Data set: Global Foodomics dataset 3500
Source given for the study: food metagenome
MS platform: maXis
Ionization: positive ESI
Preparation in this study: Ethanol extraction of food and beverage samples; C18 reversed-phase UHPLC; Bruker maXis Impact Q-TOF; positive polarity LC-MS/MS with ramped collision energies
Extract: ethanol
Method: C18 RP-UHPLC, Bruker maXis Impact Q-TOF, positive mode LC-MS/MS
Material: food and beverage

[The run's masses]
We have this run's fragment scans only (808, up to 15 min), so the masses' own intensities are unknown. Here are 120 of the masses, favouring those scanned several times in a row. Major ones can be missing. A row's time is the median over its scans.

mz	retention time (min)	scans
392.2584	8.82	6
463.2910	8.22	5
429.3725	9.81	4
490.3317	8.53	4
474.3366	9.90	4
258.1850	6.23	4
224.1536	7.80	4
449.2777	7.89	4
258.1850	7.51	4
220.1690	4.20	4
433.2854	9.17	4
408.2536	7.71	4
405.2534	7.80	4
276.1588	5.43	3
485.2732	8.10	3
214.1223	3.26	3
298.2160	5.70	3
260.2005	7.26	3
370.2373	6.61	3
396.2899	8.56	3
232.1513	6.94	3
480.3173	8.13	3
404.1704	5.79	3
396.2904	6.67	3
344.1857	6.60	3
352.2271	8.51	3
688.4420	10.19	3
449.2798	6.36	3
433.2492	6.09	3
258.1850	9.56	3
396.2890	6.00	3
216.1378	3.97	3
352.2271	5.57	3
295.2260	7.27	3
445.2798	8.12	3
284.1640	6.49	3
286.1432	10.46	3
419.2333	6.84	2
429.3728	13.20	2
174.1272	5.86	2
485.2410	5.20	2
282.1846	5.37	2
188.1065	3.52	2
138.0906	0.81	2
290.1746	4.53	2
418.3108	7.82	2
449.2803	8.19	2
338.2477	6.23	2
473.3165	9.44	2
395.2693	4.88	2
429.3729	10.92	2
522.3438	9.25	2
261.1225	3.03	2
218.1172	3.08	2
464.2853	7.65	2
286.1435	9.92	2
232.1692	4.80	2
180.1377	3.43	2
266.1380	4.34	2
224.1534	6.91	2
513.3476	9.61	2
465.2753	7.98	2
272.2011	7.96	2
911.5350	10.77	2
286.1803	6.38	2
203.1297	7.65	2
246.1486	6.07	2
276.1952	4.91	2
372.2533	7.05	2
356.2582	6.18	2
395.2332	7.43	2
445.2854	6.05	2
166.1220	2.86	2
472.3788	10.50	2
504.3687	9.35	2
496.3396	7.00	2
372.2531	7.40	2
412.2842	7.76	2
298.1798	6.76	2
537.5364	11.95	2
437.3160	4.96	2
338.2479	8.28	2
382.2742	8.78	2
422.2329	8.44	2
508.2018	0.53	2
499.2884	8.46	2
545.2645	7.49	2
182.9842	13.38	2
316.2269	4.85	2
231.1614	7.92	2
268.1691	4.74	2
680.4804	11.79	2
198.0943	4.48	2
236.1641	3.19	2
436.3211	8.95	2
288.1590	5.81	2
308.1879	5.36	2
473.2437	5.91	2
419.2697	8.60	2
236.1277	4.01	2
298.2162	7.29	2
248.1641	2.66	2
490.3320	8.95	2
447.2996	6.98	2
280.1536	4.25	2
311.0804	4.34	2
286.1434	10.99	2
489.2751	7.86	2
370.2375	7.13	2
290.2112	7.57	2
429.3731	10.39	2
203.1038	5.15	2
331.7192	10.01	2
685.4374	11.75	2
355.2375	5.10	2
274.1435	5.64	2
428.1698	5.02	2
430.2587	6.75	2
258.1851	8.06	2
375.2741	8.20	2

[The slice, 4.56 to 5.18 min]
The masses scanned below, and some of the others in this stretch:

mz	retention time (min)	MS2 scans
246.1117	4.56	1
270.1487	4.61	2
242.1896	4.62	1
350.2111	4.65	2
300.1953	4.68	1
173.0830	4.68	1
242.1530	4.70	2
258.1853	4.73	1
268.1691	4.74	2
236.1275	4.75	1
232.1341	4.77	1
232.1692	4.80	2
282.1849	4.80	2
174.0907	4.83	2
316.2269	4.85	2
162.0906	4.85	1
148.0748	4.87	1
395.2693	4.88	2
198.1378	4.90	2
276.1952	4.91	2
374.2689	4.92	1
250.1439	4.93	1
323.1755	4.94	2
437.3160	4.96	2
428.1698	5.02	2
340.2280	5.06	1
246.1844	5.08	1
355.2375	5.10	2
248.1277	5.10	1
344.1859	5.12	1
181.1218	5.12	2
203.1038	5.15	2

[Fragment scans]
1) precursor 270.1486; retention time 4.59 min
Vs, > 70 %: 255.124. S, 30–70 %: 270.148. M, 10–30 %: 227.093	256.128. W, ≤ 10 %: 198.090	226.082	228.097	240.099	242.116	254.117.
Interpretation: Likely formula C17H19NO2 ([M+H]+, ion C17H20NO2+). Confidence 0.84.
Annotated peaks: 198.090 C13H12NO+ (C4H8O lost); 240.099 C15H14NO2+ (C2H6 lost); 242.116 C15H16NO2+ (C2H4 lost); 254.117 C16H16NO2+ (CH4 lost); 270.148 C17H20NO2+ precursor

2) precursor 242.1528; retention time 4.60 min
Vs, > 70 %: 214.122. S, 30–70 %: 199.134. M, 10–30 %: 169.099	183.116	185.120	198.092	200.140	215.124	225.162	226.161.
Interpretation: Ion formula probably C16H20NO+. Confidence 0.79.
Annotated peaks: 169.099 C13H13+ (C3H7NO lost); 183.116 C14H15+ (C2H5NO lost); 198.092 C13H12NO+ (C3H8 lost); 214.122 C14H16NO+ (C2H4 lost)

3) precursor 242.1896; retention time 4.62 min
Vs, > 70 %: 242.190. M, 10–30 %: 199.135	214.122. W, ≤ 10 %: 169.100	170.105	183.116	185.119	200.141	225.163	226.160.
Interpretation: Ion formula probably C17H24N+. Confidence 0.83.
Annotated peaks: 169.100 C13H13+ (C4H11N lost); 183.116 C14H15+ (C3H9N lost); 225.163 C17H21+ (NH3 lost); 226.160 C16H20N+ (CH4 lost); 242.190 C17H24N+ precursor

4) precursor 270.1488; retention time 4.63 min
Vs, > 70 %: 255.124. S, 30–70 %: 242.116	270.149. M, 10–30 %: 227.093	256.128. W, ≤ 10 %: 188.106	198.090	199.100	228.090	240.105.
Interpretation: Likely formula C17H19NO2 ([M+H]+, ion C17H20NO2+). Confidence 0.84.
Annotated peaks: 188.106 C12H14NO+ (C5H6O lost); 198.090 C13H12NO+ (C4H8O lost); 242.116 C15H16NO2+ (C2H4 lost); 270.149 C17H20NO2+ precursor

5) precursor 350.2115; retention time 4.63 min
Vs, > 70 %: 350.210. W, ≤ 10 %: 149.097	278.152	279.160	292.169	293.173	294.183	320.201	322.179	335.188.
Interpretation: Ion formula probably C23H28NO2+. Confidence 0.70.
Annotated peaks: 278.152 C19H20NO+ (C4H8O lost); 292.169 C20H22NO+ (C3H6O lost); 294.183 C20H24NO+ (C3H4O lost); 320.201 C22H26NO+ (CH2O lost); 322.179 C21H24NO2+ (C2H4 lost); 350.210 C23H28NO2+ precursor
Candidates for C23H27NO2 [M+H]+, with the chance of each: CCOc1cc(C)c(-c2cc3ccc(CC)cn3c2C=O)cc1C(C)C, p=0.34; none of these, p=0.66

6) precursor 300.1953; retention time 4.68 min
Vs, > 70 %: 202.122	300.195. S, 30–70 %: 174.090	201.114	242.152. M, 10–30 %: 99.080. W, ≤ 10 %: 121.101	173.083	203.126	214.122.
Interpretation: Likely formula C19H25NO2 ([M+H]+, ion C19H26NO2+). Confidence 0.75.
Annotated peaks: 99.080 C6H11O+; 121.101 C9H13+; 174.090 C11H12NO+; 214.122 C14H16NO+ (C5H10O lost); 242.152 C16H20NO+ (C3H6O lost); 300.195 C19H26NO2+ precursor

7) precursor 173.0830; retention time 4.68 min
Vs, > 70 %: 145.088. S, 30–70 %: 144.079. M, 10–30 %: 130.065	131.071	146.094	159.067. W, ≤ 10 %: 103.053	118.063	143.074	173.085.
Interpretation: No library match. Formula: undetermined. Losses from the precursor: CO to 145.088, C2H2O to 131.071. Small ions: 130.065 C9H8N+. Possible markers: 130.065 (indole methylene).

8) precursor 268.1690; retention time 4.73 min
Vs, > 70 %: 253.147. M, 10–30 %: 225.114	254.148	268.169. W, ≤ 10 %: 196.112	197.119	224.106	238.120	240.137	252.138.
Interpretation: Likely formula C18H21NO ([M+H]+, ion C18H22NO+). Confidence 0.88.
Annotated peaks: 196.112 C14H14N+ (C4H8O lost); 238.120 C16H16NO+ (C2H6 lost); 240.137 C16H18NO+ (C2H4 lost); 252.138 C17H18NO+ (CH4 lost); 268.169 C18H22NO+ precursor

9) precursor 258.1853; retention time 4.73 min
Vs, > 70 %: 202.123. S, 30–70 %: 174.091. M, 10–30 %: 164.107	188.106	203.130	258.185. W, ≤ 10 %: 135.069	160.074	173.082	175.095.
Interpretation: Likely formula C17H23NO ([M+H]+, ion C17H24NO+). Confidence 0.78.
Annotated peaks: 160.074 C10H10NO+ (C7H14 lost); 164.107 C10H14NO+ (C7H10 lost); 174.091 C11H12NO+ (C6H12 lost); 188.106 C12H14NO+ (C5H10 lost); 258.185 C17H24NO+ precursor

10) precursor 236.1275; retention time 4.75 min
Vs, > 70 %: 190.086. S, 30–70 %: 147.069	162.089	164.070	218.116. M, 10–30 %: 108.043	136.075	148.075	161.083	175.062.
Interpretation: Likely formula C13H17NO3 ([M+H]+, ion C13H18NO3+). Confidence 0.94.
Annotated peaks: 108.043 C6H6NO+; 136.075 C8H10NO+; 148.075 C9H10NO+ (C4H8O2 lost); 162.089 C10H12NO+ (C3H6O2 lost); 164.070 C9H10NO2+ (C4H8O lost); 190.086 C11H12NO2+ (C2H6O lost); 218.116 C13H16NO2+ (H2O lost)

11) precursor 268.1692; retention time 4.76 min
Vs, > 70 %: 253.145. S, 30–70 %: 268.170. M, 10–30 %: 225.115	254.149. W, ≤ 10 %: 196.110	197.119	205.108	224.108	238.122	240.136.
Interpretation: The ion is C18H22NO+. Confidence 0.99.
Annotated peaks: 238.122 C16H16NO+ (C2H6 lost); 268.170 C18H22NO+ precursor

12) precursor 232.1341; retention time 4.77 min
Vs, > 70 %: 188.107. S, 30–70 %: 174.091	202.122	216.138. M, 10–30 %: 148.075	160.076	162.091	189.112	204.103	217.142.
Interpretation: Likely formula C14H17NO2 ([M+H]+, ion C14H18NO2+). This scan alone may not settle the call. Confidence 0.81.
Annotated peaks: 148.075 C9H10NO+ (C5H8O lost); 160.076 C10H10NO+ (C4H8O lost); 162.091 C10H12NO+ (C4H6O lost); 174.091 C11H12NO+ (C3H6O lost); 188.107 C12H14NO+ (C2H4O lost); 204.103 C12H14NO2+ (C2H4 lost)
Candidates for C14H17NO2 [M+H]+, with the chance of each: 3-(4-hydroxyphenyl)-1-piperidin-1-ylprop-2-en-1-one, O=C(C=Cc1ccc(O)cc1)N1CCCCC1, p=0.29; 3-(3-hydroxyphenyl)-1-piperidin-1-ylprop-2-en-1-one, O=C(C=Cc1cccc(O)c1)N1CCCCC1, p=0.04; none of these, p=0.67

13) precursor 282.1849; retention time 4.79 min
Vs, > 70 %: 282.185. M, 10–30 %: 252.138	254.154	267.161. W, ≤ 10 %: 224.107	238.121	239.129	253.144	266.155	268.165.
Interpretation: The ion is C19H24NO+. Confidence 1.00.
Annotated peaks: 224.107 C15H14NO+ (C4H10 lost); 238.121 C16H16NO+ (C3H8 lost); 252.138 C17H18NO+ (C2H6 lost); 254.154 C17H20NO+ (C2H4 lost); 266.155 C18H20NO+ (CH4 lost); 282.185 C19H24NO+ precursor

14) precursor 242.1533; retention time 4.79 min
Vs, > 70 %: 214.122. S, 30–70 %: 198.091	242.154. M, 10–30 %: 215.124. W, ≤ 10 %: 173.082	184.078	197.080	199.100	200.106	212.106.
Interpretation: The ion is C16H20NO+. Confidence 1.00.
Annotated peaks: 198.091 C13H12NO+ (C3H8 lost); 200.106 C13H14NO+ (C3H6 lost); 212.106 C14H14NO+ (C2H6 lost); 214.122 C14H16NO+ (C2H4 lost); 242.154 C16H20NO+ precursor

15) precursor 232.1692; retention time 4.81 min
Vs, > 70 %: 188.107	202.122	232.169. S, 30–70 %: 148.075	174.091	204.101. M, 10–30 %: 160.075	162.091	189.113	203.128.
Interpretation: Likely formula C15H21NO ([M+H]+, ion C15H22NO+). Confidence 0.83.
Annotated peaks: 148.075 C9H10NO+ (C6H12 lost); 160.075 C10H10NO+ (C5H12 lost); 162.091 C10H12NO+ (C5H10 lost); 174.091 C11H12NO+ (C4H10 lost); 188.107 C12H14NO+ (C3H8 lost); 232.169 C15H22NO+ precursor

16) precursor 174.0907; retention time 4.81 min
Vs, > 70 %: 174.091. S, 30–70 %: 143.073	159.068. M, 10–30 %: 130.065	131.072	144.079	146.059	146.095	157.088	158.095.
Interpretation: The ion is C11H12NO+. Confidence 0.99.
Annotated peaks: 130.065 C9H8N+ (C2H4O lost); 144.079 C10H10N+ (CH2O lost); 146.059 C9H8NO+ (C2H4 lost); 146.095 C10H12N+ (CO lost); 174.091 C11H12NO+ precursor

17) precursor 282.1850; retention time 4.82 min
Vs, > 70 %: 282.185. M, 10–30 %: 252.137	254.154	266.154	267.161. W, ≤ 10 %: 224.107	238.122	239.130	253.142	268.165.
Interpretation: The ion is C19H24NO+. Confidence 1.00.
Annotated peaks: 224.107 C15H14NO+ (C4H10 lost); 238.122 C16H16NO+ (C3H8 lost); 252.137 C17H18NO+ (C2H6 lost); 254.154 C17H20NO+ (C2H4 lost); 266.154 C18H20NO+ (CH4 lost); 282.185 C19H24NO+ precursor

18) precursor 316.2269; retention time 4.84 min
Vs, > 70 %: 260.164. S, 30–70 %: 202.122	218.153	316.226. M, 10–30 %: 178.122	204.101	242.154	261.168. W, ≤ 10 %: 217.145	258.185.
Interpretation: Likely formula C20H29NO2 ([M+H]+, ion C20H30NO2+). Confidence 0.88.
Annotated peaks: 178.122 C11H16NO+; 204.101 C12H14NO2+; 218.153 C14H20NO+ (C6H10O lost); 242.154 C16H20NO+ (C4H10O lost); 258.185 C17H24NO+ (C3H6O lost); 260.164 C16H22NO2+ (C4H8 lost); 316.226 C20H30NO2+ precursor

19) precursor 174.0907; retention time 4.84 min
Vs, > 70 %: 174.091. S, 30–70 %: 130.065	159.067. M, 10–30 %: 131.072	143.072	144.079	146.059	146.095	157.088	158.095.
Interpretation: The ion is C11H12NO+. Confidence 0.94.
Annotated peaks: 130.065 C9H8N+ (C2H4O lost); 144.079 C10H10N+ (CH2O lost); 146.059 C9H8NO+ (C2H4 lost); 146.095 C10H12N+ (CO lost); 174.091 C11H12NO+ precursor

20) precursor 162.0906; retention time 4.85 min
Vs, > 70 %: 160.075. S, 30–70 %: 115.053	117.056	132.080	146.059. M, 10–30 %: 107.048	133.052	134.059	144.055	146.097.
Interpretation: The ion is C10H12NO+. Confidence 0.97.
Annotated peaks: 107.048 C7H7O+ (C3H5N lost); 115.053 C9H7+ (CH5NO lost); 132.080 C9H10N+ (CH2O lost); 134.059 C8H8NO+ (C2H4 lost); 146.059 C9H8NO+ (CH4 lost)

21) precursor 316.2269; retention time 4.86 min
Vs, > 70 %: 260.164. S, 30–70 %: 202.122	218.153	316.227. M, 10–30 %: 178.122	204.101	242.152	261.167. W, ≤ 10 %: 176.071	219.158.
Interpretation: Likely formula C20H29NO2 ([M+H]+, ion C20H30NO2+). Confidence 0.88.
Annotated peaks: 176.071 C10H10NO2+; 178.122 C11H16NO+; 204.101 C12H14NO2+; 218.153 C14H20NO+ (C6H10O lost); 242.152 C16H20NO+ (C4H10O lost); 260.164 C16H22NO2+ (C4H8 lost); 316.227 C20H30NO2+ precursor

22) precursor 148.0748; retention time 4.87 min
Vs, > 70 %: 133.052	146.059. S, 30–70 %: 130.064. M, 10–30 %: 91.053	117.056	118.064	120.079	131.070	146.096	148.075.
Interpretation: The ion is C9H10NO+. Confidence 0.99.
Annotated peaks: 91.053 C7H7+ (C2H3NO lost); 118.064 C8H8N+ (CH2O lost); 130.064 C9H8N+ (H2O lost); 148.075 C9H10NO+ precursor

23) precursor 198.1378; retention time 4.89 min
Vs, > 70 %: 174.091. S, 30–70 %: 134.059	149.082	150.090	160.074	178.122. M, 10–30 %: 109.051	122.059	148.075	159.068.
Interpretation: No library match. Formula: undetermined.

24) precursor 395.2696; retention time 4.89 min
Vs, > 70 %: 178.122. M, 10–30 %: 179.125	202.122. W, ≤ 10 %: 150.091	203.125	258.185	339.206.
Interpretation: Likely formula C25H34N2O2 ([M+H]+, ion C25H35N2O2+). Confidence 0.72.
Annotated peaks: 150.091 C9H12NO+; 178.122 C11H16NO+

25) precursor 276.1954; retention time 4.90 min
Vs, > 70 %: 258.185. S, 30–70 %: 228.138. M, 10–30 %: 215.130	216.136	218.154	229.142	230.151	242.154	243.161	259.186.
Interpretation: Likely formula C17H25NO2 ([M+H]+, ion C17H26NO2+). Confidence 0.87.
Annotated peaks: 218.154 C14H20NO+ (C3H6O lost); 228.138 C15H18NO+; 230.151 C15H20NO+ (C2H6O lost); 242.154 C16H20NO+; 258.185 C17H24NO+ (H2O lost)

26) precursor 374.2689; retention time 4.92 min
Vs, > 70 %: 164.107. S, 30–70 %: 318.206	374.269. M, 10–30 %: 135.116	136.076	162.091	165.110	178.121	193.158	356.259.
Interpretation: Ion formula probably C23H36NO3+. Confidence 0.81.
Annotated peaks: 135.116 C10H15+; 136.076 C8H10NO+; 162.091 C10H12NO+; 164.107 C10H14NO+; 178.121 C11H16NO+; 193.158 C13H21O+; 318.206 C19H28NO3+ (C4H8 lost); 356.259 C23H34NO2+ (H2O lost); 374.269 C23H36NO3+ precursor

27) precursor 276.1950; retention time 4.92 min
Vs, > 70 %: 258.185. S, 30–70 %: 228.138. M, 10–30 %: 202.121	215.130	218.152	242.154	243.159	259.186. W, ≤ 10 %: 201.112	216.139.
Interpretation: Likely formula C17H25NO2 ([M+H]+, ion C17H26NO2+). Confidence 0.87.
Annotated peaks: 216.139 C14H18NO+ (C3H8O lost); 218.152 C14H20NO+ (C3H6O lost); 228.138 C15H18NO+; 242.154 C16H20NO+; 258.185 C17H24NO+ (H2O lost)

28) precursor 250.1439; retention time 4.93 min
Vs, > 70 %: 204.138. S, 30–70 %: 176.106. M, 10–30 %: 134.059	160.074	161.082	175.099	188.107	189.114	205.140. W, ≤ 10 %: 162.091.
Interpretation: Ion formula probably C14H20NO3+. This spectrum alone may not be enough to confirm it. Confidence 0.58.
Annotated peaks: 134.059 C8H8NO+; 160.074 C10H10NO+ (C4H10O2 lost); 162.091 C10H12NO+ (C4H8O2 lost); 176.106 C11H14NO+ (C3H6O2 lost); 188.107 C12H14NO+ (C2H6O2 lost); 204.138 C13H18NO+ (CH2O2 lost)

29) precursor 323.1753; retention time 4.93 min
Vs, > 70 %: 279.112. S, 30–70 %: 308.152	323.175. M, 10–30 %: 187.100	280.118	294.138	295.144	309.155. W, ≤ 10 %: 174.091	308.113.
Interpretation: The ion is C20H23N2O2+. Confidence 0.99.
Annotated peaks: 174.091 C11H12NO+; 279.112 C17H15N2O2+ (C3H8 lost); 295.144 C18H19N2O2+ (C2H4 lost); 323.175 C20H23N2O2+ precursor
Candidates for C20H22N2O2 [M+H]+, with the chance of each: 7-(diethylamino)-3-[4-(methylamino)phenyl]chromen-2-one, CCN(CC)c1ccc2cc(-c3ccc(NC)cc3)c(=O)oc2c1, p=0.07; 3-(4-aminophenyl)-7-(diethylamino)-4-methylchromen-2-one, CCN(CC)c1ccc2c(C)c(-c3ccc(N)cc3)c(=O)oc2c1, p=0.06; none of these, p=0.87

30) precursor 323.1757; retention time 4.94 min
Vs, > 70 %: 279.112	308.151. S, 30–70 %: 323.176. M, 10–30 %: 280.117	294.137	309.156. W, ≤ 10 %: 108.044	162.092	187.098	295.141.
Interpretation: The ion is C20H23N2O2+. Confidence 0.99.
Annotated peaks: 108.044 C6H6NO+; 162.092 C10H12NO+; 279.112 C17H15N2O2+ (C3H8 lost); 295.141 C18H19N2O2+ (C2H4 lost); 323.176 C20H23N2O2+ precursor
Candidates for C20H22N2O2 [M+H]+, with the chance of each: 7-(diethylamino)-3-[4-(methylamino)phenyl]chromen-2-one, CCN(CC)c1ccc2cc(-c3ccc(NC)cc3)c(=O)oc2c1, p=0.07; 3-(4-aminophenyl)-7-(diethylamino)-4-methylchromen-2-one, CCN(CC)c1ccc2c(C)c(-c3ccc(N)cc3)c(=O)oc2c1, p=0.06; none of these, p=0.87

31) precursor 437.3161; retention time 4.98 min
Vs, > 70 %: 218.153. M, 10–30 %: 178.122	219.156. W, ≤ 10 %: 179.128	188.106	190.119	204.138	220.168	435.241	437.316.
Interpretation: Ion formula probably C28H41N2O2+. Confidence 0.71.
Annotated peaks: 178.122 C11H16NO+; 218.153 C14H20NO+; 437.316 C28H41N2O2+ precursor

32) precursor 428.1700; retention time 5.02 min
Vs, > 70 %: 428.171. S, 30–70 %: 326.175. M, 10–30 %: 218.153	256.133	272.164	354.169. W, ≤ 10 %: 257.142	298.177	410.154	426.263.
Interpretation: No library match. Tentative formulas, best first: C18H31NNaO7S+ 0.13. Losses from the precursor: C2H2O3 to 354.169.

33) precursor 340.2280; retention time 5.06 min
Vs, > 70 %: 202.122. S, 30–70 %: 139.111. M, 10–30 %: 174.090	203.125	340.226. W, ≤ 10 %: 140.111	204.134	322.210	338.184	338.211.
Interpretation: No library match. Tentative formulas, best first: C22H30NO2+ 0.61. The first would be C22H29NO2 as [M+H]+. Under C22H30NO2+: fragments: 174.090 C11H12NO+, 139.111 C9H15O+.

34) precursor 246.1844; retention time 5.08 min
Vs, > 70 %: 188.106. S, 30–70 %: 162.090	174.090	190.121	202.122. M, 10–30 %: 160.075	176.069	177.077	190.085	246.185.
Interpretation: Likely formula C16H23NO ([M+H]+, ion C16H24NO+). Confidence 0.84.
Annotated peaks: 160.075 C10H10NO+ (C6H14 lost); 162.090 C10H12NO+ (C6H12 lost); 174.090 C11H12NO+ (C5H12 lost); 188.106 C12H14NO+ (C4H10 lost); 190.121 C12H16NO+ (C4H8 lost); 246.185 C16H24NO+ precursor
Candidates for C16H23NO [M+H]+, with the chance of each: CC1(C)CCN2CCC(C)(C)c3c(O)ccc1c32, p=0.35; none of these, p=0.65

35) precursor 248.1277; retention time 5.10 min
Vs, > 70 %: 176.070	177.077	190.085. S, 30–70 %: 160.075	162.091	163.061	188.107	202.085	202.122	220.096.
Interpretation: Likely formula C14H17NO3 ([M+H]+, ion C14H18NO3+). Confidence 0.84.
Annotated peaks: 160.075 C10H10NO+ (C4H8O2 lost); 162.091 C10H12NO+ (C4H6O2 lost); 176.070 C10H10NO2+ (C4H8O lost); 188.107 C12H14NO+ (C2H4O2 lost); 190.085 C11H12NO2+ (C3H6O lost); 202.085 C12H12NO2+ (C2H6O lost); 220.096 C12H14NO3+ (C2H4 lost)

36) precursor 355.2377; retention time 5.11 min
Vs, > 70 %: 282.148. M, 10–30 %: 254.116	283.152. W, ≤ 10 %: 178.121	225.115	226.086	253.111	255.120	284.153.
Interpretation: Ion formula probably C22H31N2O2+. Confidence 0.70.
Annotated peaks: 226.086 C14H12NO2+; 254.116 C16H16NO2+; 282.148 C18H20NO2+ (C4H11N lost)

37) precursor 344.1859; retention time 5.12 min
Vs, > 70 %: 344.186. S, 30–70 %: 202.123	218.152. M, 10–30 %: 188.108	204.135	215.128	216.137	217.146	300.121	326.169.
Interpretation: Ion formula probably C20H26NO4+. Confidence 0.82.
Annotated peaks: 215.128 C11H19O4+; 216.137 C14H18NO+; 218.152 C14H20NO+; 300.121 C17H18NO4+ (C3H8 lost); 344.186 C20H26NO4+ precursor

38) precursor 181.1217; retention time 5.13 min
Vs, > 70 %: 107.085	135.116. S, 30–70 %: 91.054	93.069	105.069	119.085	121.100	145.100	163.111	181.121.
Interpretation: Likely formula C11H16O2 ([M+H]+, ion C11H17O2+). This scan alone may not settle the call. Confidence 0.92.
Annotated peaks: 91.054 C7H7+ (C4H10O2 lost); 93.069 C7H9+ (C4H8O2 lost); 105.069 C8H9+ (C3H8O2 lost); 107.085 C8H11+ (C3H6O2 lost); 119.085 C9H11+ (C2H6O2 lost); 121.100 C9H13+ (C2H4O2 lost); 135.116 C10H15+ (CH2O2 lost); 145.100 C11H13+ (2 H2O lost); 163.111 C11H15O+ (H2O lost); 181.121 C11H17O2+ precursor
Candidates for C11H16O2 [M+H]+, with the chance of each: Dihydroactinidiolide, CC1(C)CCCC2(C)OC(=O)C=C12, p=0.13; none of these, p=0.87

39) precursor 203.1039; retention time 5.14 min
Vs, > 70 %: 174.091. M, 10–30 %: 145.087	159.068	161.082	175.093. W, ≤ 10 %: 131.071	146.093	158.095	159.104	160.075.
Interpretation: Elutes with scan 38, and together they fit one molecule, C11H16O2, as [M+H]+ there and [M+Na]+ here. The ion is then C11H16NaO2+.

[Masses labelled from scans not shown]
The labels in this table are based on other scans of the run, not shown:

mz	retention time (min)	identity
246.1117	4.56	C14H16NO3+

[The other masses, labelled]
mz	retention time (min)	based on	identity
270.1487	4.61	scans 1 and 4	probably C17H19NO2 [M+H]+
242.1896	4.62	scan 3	tentatively C17H24N+
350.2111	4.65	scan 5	tentatively C23H28NO2+
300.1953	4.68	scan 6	probably C19H25NO2 [M+H]+
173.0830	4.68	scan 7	unknown
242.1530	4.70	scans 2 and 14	tentatively C16H20NO+
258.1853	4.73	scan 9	probably C17H23NO [M+H]+
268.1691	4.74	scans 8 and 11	probably C18H21NO [M+H]+
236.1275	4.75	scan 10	probably C13H17NO3 [M+H]+
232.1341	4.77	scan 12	probably C14H17NO2 [M+H]+
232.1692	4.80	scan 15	probably C15H21NO [M+H]+
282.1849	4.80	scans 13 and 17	C19H24NO+
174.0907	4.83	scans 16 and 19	C11H12NO+
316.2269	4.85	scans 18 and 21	probably C20H29NO2 [M+H]+
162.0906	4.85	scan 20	C10H12NO+
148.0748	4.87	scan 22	C9H10NO+
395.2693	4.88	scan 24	probably C25H34N2O2 [M+H]+
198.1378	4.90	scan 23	unknown
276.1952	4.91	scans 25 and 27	probably C17H25NO2 [M+H]+
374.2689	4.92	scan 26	tentatively C23H36NO3+
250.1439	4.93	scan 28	tentatively C14H20NO3+
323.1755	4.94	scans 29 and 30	C20H23N2O2+
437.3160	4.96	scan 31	tentatively C28H41N2O2+
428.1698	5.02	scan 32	unknown
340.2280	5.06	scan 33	unknown
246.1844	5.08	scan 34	probably C16H23NO [M+H]+
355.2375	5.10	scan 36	tentatively C22H31N2O2+
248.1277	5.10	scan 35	probably C14H17NO3 [M+H]+
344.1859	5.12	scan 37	tentatively C20H26NO4+
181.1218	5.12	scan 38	probably C11H16O2 [M+H]+
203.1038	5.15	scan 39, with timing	probably [M+Na]+ of the molecule that gives 181.1218 (C11H16O2)

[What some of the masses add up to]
- At 5.12 min, 2 masses probably come from one molecule, C11H16O2: 181.1218 [M+H]+ and 203.1038 [M+Na]+.